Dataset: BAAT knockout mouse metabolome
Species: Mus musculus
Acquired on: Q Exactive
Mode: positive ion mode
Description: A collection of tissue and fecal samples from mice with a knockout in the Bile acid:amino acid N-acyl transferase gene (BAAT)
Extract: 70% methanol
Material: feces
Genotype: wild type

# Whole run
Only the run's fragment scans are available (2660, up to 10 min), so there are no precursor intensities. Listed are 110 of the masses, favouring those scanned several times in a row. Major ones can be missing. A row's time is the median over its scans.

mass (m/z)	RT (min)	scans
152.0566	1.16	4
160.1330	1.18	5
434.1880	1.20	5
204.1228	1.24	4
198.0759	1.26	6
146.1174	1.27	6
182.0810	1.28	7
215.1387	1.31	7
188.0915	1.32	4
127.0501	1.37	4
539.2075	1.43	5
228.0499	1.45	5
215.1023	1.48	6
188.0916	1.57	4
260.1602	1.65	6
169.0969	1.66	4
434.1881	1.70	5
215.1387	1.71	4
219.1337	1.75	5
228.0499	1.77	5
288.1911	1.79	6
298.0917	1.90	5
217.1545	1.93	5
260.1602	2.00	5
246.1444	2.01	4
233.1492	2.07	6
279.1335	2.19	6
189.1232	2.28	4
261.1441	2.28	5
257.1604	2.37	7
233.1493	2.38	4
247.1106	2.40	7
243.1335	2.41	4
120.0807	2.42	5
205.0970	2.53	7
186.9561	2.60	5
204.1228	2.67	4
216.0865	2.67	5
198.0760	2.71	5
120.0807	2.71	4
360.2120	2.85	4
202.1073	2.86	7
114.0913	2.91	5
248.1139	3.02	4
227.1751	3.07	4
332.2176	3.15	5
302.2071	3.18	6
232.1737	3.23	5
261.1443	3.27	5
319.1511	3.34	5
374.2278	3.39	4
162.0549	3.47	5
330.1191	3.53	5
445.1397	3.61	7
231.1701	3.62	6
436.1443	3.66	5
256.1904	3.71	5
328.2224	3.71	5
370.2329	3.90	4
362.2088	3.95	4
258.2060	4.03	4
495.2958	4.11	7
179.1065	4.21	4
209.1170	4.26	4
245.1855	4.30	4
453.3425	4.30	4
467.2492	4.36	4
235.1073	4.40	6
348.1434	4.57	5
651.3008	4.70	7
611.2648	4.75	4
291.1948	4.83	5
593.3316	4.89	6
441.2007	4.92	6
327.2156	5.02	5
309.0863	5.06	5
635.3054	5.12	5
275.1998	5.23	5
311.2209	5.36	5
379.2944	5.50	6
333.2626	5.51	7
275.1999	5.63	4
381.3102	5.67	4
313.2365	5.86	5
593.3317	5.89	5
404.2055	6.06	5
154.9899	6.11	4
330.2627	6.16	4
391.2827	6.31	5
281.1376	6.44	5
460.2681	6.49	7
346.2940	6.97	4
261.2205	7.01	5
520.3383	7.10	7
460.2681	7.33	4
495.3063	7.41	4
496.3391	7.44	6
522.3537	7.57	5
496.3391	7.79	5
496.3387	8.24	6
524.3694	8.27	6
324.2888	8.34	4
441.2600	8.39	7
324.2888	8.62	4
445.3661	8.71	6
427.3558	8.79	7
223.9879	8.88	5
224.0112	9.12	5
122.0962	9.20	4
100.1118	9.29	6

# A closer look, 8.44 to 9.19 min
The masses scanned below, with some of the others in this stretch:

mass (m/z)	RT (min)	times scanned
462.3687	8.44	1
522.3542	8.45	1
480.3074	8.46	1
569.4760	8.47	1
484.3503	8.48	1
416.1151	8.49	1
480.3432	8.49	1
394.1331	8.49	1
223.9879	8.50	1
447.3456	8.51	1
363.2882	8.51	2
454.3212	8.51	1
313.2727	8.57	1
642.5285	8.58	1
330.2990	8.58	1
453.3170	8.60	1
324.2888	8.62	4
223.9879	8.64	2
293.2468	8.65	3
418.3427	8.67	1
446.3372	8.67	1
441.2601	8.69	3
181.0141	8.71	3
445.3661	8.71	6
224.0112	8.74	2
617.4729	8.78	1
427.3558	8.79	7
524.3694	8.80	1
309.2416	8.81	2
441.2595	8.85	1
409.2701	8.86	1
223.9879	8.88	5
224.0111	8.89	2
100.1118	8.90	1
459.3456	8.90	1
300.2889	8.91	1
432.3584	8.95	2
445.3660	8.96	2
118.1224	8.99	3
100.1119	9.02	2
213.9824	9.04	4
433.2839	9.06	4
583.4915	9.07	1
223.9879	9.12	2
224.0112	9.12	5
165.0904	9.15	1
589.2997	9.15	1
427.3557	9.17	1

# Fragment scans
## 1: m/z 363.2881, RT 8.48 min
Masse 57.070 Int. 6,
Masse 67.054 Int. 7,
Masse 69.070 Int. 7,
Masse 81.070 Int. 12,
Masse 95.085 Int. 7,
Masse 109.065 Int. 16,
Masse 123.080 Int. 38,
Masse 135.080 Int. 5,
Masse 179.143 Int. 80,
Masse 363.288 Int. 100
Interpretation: [M+H]+ of C23H38O3; a weak lead is methyl 11-(3,4-dimethyl-5-pentylfuran-2-yl)undec-10-enoate, CCCCCc1oc(C=CCCCCCCCCC(=O)OC)c(C)c1C or something close to it.
Annotated peaks:
m/z 57.070 C4H9+
m/z 67.054 C5H7+
m/z 69.070 C5H9+
m/z 81.070 C6H9+
m/z 95.085 C7H11+
m/z 109.065 C7H9O+
m/z 123.080 C8H11O+
m/z 135.080 C9H11O+
m/z 179.143 C12H19O+
m/z 363.288 C23H39O3+ (precursor)

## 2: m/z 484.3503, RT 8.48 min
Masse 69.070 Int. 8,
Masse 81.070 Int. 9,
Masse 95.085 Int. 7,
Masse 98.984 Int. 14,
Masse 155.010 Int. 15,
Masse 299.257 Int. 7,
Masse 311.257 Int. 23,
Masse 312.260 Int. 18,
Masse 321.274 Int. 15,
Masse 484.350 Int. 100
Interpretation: Fragments with one fitting formula: 95.085 C7H11+, 81.070 C6H9+, 69.070 C5H9+. Formula: undetermined. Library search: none.

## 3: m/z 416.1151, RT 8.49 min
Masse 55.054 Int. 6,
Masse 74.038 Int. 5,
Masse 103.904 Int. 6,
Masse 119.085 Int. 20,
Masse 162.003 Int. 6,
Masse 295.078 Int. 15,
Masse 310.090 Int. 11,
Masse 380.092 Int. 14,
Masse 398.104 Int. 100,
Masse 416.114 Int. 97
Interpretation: [M+Na]+ of C15H23NO11; a weak lead is CC(=O)NC1C(O)CC(O)(C(=O)O)OC1C(OC(C)=O)C(O)COC(C)=O or something close to it. This ion alone may not settle the call.
Annotated peaks:
m/z 55.054 C4H7+
m/z 119.085 C9H11+
m/z 162.003 C4H4NO6+
m/z 295.078 C12H16NaO7+
m/z 310.090 C12H17NNaO7+
m/z 398.104 C15H21NNaO10+
m/z 416.114 C15H23NNaO11+ (precursor)

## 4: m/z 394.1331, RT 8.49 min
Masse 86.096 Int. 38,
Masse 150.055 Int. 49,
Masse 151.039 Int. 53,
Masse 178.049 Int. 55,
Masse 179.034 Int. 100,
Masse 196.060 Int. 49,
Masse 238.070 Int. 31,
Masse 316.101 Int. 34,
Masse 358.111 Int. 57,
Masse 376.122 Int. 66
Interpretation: [M+H]+ of C15H23NO11; a weak lead is CC(=O)NC1C(O)CC(O)(C(=O)O)OC1C(OC(C)=O)C(O)COC(C)=O or something close to it.
Annotated peaks:
m/z 86.096 C5H12N+
m/z 150.055 C8H8NO2+
m/z 151.039 C8H7O3+
m/z 178.049 C9H8NO3+
m/z 179.034 C9H7O4+
m/z 196.060 C9H10NO4+
m/z 376.122 C15H22NO10+
Ranked candidates for C15H23NO11 [M+H]+:
0.20 CC(=O)NC1C(O)CC(O)(C(=O)O)OC1C(OC(C)=O)C(O)COC(C)=O
0.14 CC(=O)NC1C(O)CC(O)(C(=O)O)OC1C(O)C(COC(C)=O)OC(C)=O
0.06 CC(=O)NC(C(O)CC(=O)C(=O)O)C(O)C(OC(C)=O)C(O)COC(C)=O
0.04 CC(=O)NC(C(O)CC(=O)C(=O)O)C(O)C(O)C(COC(C)=O)OC(C)=O
0.56 other

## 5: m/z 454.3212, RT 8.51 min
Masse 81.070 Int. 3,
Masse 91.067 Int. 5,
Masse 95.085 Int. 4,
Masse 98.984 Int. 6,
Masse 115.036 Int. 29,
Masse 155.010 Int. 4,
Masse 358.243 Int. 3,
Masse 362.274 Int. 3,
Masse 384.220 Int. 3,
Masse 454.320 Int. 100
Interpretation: Fragments with one fitting formula: 95.085 C7H11+, 81.070 C6H9+. Formula: undetermined. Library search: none.

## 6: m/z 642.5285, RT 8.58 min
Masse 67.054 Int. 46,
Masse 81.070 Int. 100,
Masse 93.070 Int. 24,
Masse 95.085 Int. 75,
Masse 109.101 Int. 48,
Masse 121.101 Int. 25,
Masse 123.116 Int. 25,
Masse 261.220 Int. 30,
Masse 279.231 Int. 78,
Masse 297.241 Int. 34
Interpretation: Tentative composition C37H72NO7+.
Annotated peaks:
m/z 67.054 C5H7+
m/z 81.070 C6H9+
m/z 93.070 C7H9+
m/z 95.085 C7H11+
m/z 109.101 C8H13+
m/z 121.101 C9H13+
m/z 123.116 C9H15+
m/z 261.220 C18H29O+
m/z 279.231 C18H31O2+
m/z 297.241 C18H33O3+

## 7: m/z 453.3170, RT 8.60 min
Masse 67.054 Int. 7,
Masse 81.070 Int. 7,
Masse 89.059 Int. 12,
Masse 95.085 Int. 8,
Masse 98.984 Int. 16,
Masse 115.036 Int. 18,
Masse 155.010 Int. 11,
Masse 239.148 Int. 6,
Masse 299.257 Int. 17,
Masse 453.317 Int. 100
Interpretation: Tentative composition C24H46NaO6+. This scan alone may not settle the call.
Annotated peaks:
m/z 67.054 C5H7+
m/z 81.070 C6H9+
m/z 95.085 C7H11+
m/z 115.036 C3H8NaO3+
m/z 239.148 C10H23O6+
m/z 299.257 C18H35O3+
m/z 453.317 C24H46NaO6+ (precursor)
Ranked candidates for C24H46O6 [M+Na]+:
0.34 Sorbitan stearate, CCCCCCCCCCCCCCCCCC(=O)OCC(O)C1OCC(O)C1O
0.66 other

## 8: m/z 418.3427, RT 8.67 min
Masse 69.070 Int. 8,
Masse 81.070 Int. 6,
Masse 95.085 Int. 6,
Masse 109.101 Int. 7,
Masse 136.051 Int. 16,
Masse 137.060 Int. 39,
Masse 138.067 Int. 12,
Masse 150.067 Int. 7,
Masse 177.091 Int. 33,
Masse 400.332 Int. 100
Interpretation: Losses from the precursor: H2O to 400.332. Candidate ion formulas, none certain: C25H44N3O2+, score 0.65. The first would be C25H43N3O2 as [M+H]+. If C25H44N3O2+: peaks explained: 400.332 C25H42N3O+, 177.091 C11H13O2+, 137.060 C8H9O2+, 109.101 C8H13+, 95.085 C7H11+, 81.070 C6H9+, 69.070 C5H9+. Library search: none.

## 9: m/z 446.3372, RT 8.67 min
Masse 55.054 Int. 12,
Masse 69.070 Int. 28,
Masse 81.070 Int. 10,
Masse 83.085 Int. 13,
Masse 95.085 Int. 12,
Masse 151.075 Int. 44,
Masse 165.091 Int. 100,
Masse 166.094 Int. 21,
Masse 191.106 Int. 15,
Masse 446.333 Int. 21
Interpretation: Fragments with one fitting formula: 95.085 C7H11+, 83.085 C6H11+, 81.070 C6H9+, 69.070 C5H9+, 55.054 C4H7+. Candidate ion formulas, none certain: C26H44N3O3+, score 0.26. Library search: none.

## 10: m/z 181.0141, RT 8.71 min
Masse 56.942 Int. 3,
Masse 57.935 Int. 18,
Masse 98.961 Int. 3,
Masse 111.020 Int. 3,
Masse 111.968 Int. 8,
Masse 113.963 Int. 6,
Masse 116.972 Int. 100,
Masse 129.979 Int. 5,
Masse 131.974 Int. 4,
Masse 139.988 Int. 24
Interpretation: Reads as inorganic or metal-containing ion.

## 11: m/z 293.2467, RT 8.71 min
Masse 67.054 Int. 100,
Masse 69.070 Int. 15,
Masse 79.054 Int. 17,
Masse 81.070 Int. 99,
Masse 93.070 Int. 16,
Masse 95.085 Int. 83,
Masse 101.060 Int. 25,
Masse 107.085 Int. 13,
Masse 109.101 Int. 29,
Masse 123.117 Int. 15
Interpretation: Tentatively the lipid FA 18:3 methyl ester (C19H32O2, [M+H]+).
Annotated peaks:
m/z 67.054 C5H7+
m/z 69.070 C5H9+
m/z 79.054 C6H7+
m/z 81.070 C6H9+
m/z 93.070 C7H9+
m/z 95.085 C7H11+
m/z 101.060 C5H9O2+
m/z 107.085 C8H11+
m/z 109.101 C8H13+
m/z 123.117 C9H15+

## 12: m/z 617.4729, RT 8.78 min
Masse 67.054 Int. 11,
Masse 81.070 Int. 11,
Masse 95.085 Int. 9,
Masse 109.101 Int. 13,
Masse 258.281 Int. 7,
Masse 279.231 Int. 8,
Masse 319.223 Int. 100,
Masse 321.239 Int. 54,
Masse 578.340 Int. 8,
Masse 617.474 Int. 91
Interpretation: Tentative composition C36H66NaO6+.
Annotated peaks:
m/z 67.054 C5H7+
m/z 81.070 C6H9+
m/z 95.085 C7H11+
m/z 109.101 C8H13+
m/z 279.231 C18H31O2+
m/z 319.223 C18H32NaO3+
m/z 321.239 C18H34NaO3+
m/z 617.474 C36H66NaO6+ (precursor)

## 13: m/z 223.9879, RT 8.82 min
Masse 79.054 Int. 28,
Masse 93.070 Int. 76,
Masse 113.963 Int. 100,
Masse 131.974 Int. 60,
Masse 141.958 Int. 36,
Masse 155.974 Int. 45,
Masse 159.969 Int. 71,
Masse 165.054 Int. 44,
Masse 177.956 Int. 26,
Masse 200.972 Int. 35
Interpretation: Reads as inorganic or metal-containing ion.

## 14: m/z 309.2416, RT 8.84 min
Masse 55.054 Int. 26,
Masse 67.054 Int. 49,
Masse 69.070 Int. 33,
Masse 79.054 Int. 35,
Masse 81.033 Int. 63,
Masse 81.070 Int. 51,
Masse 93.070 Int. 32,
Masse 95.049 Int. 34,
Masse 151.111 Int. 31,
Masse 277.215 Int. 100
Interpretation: Tentatively the lipid FA 18:3;O methyl ester (C19H32O3, [M+H]+).
Annotated peaks:
m/z 55.054 C4H7+
m/z 67.054 C5H7+
m/z 69.070 C5H9+
m/z 79.054 C6H7+
m/z 81.033 C5H5O+
m/z 81.070 C6H9+
m/z 93.070 C7H9+
m/z 95.049 C6H7O+
m/z 151.111 C10H15O+
m/z 277.215 C18H29O2+

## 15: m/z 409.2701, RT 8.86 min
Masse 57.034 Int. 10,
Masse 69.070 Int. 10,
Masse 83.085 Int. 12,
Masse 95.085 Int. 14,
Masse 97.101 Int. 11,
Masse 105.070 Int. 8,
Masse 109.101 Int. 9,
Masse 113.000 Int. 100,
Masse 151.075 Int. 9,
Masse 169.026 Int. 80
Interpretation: C20H42O6P+; most likely C20H41O6P as [M+H]+. No structure assigned.
Annotated peaks:
m/z 57.034 C3H5O+
m/z 69.070 C5H9+
m/z 83.085 C6H11+
m/z 95.085 C7H11+
m/z 97.101 C7H13+
m/z 105.070 C8H9+
m/z 109.101 C8H13+
m/z 113.000 CH6O4P+
m/z 151.075 C9H11O2+
m/z 169.026 C4H10O5P+
Ranked candidates for C20H41O6P [M+H]+:
0.19 CCCCCCCCCCCCCCCC1OCC(COP(=O)(O)OC)O1 (in silico)
0.81 other

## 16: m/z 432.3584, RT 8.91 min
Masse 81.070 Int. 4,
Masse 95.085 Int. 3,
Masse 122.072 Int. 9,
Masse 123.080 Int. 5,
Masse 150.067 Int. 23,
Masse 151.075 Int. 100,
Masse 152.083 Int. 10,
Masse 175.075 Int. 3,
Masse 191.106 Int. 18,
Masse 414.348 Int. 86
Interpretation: Losses from the precursor: H2O to 414.348. Candidate ion formulas, none certain: C26H46N3O2+, score 0.65. The first would be C26H45N3O2 as [M+H]+. If C26H46N3O2+: fragments: 414.348 C26H44N3O+, 191.106 C12H15O2+, 151.075 C9H11O2+, 123.080 C8H11O+. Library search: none.

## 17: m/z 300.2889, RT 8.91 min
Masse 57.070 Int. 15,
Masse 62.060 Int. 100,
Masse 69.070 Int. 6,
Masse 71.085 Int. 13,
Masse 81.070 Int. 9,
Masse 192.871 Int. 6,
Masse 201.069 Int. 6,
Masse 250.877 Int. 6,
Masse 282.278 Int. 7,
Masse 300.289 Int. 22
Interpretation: N-acylethanolamine; NAE 16:0; C18H37NO2; [M+H]+.
Annotated peaks:
m/z 57.070 C4H9+
m/z 62.060 C2H8NO+
m/z 69.070 C5H9+
m/z 71.085 C5H11+
m/z 81.070 C6H9+
m/z 282.278 C18H36NO+
m/z 300.289 C18H38NO2+ (precursor)

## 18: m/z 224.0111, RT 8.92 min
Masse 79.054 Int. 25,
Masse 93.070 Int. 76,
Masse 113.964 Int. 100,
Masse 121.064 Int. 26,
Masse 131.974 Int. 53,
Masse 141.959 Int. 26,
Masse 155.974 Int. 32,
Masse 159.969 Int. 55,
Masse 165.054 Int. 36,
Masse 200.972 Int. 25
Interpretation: Reads as inorganic or metal-containing ion. This scan alone may not settle the call.

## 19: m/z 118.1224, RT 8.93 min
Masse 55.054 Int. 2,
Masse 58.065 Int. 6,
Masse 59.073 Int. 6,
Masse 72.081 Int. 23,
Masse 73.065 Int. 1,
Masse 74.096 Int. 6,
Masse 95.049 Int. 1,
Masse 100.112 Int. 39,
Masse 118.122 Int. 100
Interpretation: Likely N,N-Diethylethanolamine, CCN(CC)CCO (C6H15NO, [M+H]+).
Annotated peaks:
m/z 55.054 C4H7+
m/z 58.065 C3H8N+
m/z 72.081 C4H10N+
m/z 74.096 C4H12N+
m/z 100.112 C6H14N+
m/z 118.122 C6H16NO+ (precursor)
Ranked candidates for C6H15NO [M+H]+:
0.89 N,N-Diethylethanolamine, CCN(CC)CCO
0.11 other

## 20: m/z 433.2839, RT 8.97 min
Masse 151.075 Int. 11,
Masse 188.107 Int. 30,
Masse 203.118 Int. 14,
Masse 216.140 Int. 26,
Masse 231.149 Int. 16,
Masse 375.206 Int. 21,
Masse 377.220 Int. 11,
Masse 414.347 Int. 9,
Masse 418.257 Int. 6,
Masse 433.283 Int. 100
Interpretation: Likely CCOc1ccc2c(c1)C(C)=CC(C)(C)N2c1cc(OCC)cc2c1NC(C)(C)C=C2C (C28H36N2O2, [M+H]+).
Annotated peaks:
m/z 151.075 C9H11O2+
m/z 188.107 C12H14NO+
m/z 203.118 C12H15N2O+
m/z 231.149 C14H19N2O+
m/z 375.206 C24H27N2O2+
m/z 433.283 C28H37N2O2+ (precursor)
Ranked candidates for C28H36N2O2 [M+H]+:
0.79 CCOc1ccc2c(c1)C(C)=CC(C)(C)N2c1cc(OCC)cc2c1NC(C)(C)C=C2C
0.21 other

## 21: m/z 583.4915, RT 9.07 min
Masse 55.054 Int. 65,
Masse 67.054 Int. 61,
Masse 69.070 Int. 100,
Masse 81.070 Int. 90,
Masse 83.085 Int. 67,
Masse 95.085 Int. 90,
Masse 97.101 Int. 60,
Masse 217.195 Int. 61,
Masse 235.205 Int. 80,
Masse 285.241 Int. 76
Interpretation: Level 4: C35H66O6 | [M+H]+.
Annotated peaks:
m/z 55.054 C4H7+
m/z 67.054 C5H7+
m/z 69.070 C5H9+
m/z 81.070 C6H9+
m/z 83.085 C6H11+
m/z 95.085 C7H11+
m/z 97.101 C7H13+
m/z 217.195 C16H25+
m/z 235.205 C16H27O+
m/z 285.241 C17H33O3+

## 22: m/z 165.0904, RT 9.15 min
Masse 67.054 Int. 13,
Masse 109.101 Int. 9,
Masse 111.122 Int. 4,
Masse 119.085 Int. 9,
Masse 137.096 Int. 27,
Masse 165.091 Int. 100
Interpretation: C10H13O2+; most likely C10H12O2 as [M+H]+. No structure assigned.
Annotated peaks:
m/z 67.054 C5H7+
m/z 109.101 C8H13+
m/z 119.085 C9H11+
m/z 137.096 C9H13O+
m/z 165.091 C10H13O2+ (precursor)

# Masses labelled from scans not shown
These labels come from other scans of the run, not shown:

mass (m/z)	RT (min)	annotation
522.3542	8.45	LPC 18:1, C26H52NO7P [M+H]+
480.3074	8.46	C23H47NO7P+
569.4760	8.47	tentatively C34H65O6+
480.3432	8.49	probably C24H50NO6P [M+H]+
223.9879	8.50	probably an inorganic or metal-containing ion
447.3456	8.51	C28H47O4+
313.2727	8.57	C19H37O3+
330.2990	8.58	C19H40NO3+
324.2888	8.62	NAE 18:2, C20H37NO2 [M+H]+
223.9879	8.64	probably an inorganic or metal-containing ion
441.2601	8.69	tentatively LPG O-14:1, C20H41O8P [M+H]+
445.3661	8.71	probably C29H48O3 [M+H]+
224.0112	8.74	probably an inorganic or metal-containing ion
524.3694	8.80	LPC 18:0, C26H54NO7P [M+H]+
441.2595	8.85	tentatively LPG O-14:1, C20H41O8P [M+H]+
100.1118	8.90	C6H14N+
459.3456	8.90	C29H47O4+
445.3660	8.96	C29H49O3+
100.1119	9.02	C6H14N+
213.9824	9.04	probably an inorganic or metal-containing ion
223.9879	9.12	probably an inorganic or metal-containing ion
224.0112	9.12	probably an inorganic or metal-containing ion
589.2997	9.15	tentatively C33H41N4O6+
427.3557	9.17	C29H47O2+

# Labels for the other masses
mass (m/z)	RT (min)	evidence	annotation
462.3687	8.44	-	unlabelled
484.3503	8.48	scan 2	unlabelled
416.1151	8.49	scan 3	tentatively CC(=O)NC1C(O)CC(O)(C(=O)O)OC1C(OC(C)=O)C(O)COC(C)=O or an isomer, C15H23NO11 [M+Na]+
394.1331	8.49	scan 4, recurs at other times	tentatively CC(=O)NC1C(O)CC(O)(C(=O)O)OC1C(OC(C)=O)C(O)COC(C)=O or an isomer, C15H23NO11 [M+H]+ (perhaps background, or a peak's tail)
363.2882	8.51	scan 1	tentatively methyl 11-(3,4-dimethyl-5-pentylfuran-2-yl)undec-10-enoate or an isomer, C23H38O3 [M+H]+
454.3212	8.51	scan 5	unlabelled
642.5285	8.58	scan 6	tentatively C37H72NO7+
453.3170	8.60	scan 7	tentatively C24H46NaO6+
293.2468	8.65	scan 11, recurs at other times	tentatively FA 18:3 methyl ester, C19H32O2 [M+H]+ (perhaps background, or a peak's tail)
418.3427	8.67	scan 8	unlabelled
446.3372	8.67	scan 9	unlabelled
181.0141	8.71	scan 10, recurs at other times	probably an inorganic or metal-containing ion (perhaps background, or a peak's tail)
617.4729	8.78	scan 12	tentatively C36H66NaO6+
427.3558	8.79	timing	probably [M+H-H2O]+ of the molecule that gives 445.3661 (C29H48O3)
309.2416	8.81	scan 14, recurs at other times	tentatively FA 18:3;O methyl ester, C19H32O3 [M+H]+ (perhaps background, or a peak's tail)
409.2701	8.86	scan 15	probably C20H41O6P [M+H]+
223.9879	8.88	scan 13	probably an inorganic or metal-containing ion
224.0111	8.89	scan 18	probably an inorganic or metal-containing ion
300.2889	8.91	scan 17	NAE 16:0, C18H37NO2 [M+H]+
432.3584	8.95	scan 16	unlabelled
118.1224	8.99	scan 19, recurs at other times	likely N,N-Diethylethanolamine, C6H15NO [M+H]+, usually a lab contaminant (perhaps background, or a peak's tail)
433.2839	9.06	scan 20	likely CCOc1ccc2c(c1)C(C)=CC(C)(C)N2c1cc(OCC)cc2c1NC(C)(C)C=C2C, C28H36N2O2 [M+H]+, usually a lab contaminant
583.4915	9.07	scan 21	probably C35H66O6 [M+H]+
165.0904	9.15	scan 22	probably C10H12O2 [M+H]+

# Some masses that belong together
- At 8.71 min, 2 masses probably come from one molecule, C29H48O3: 445.3661 [M+H]+ and 427.3558 [M+H-H2O]+.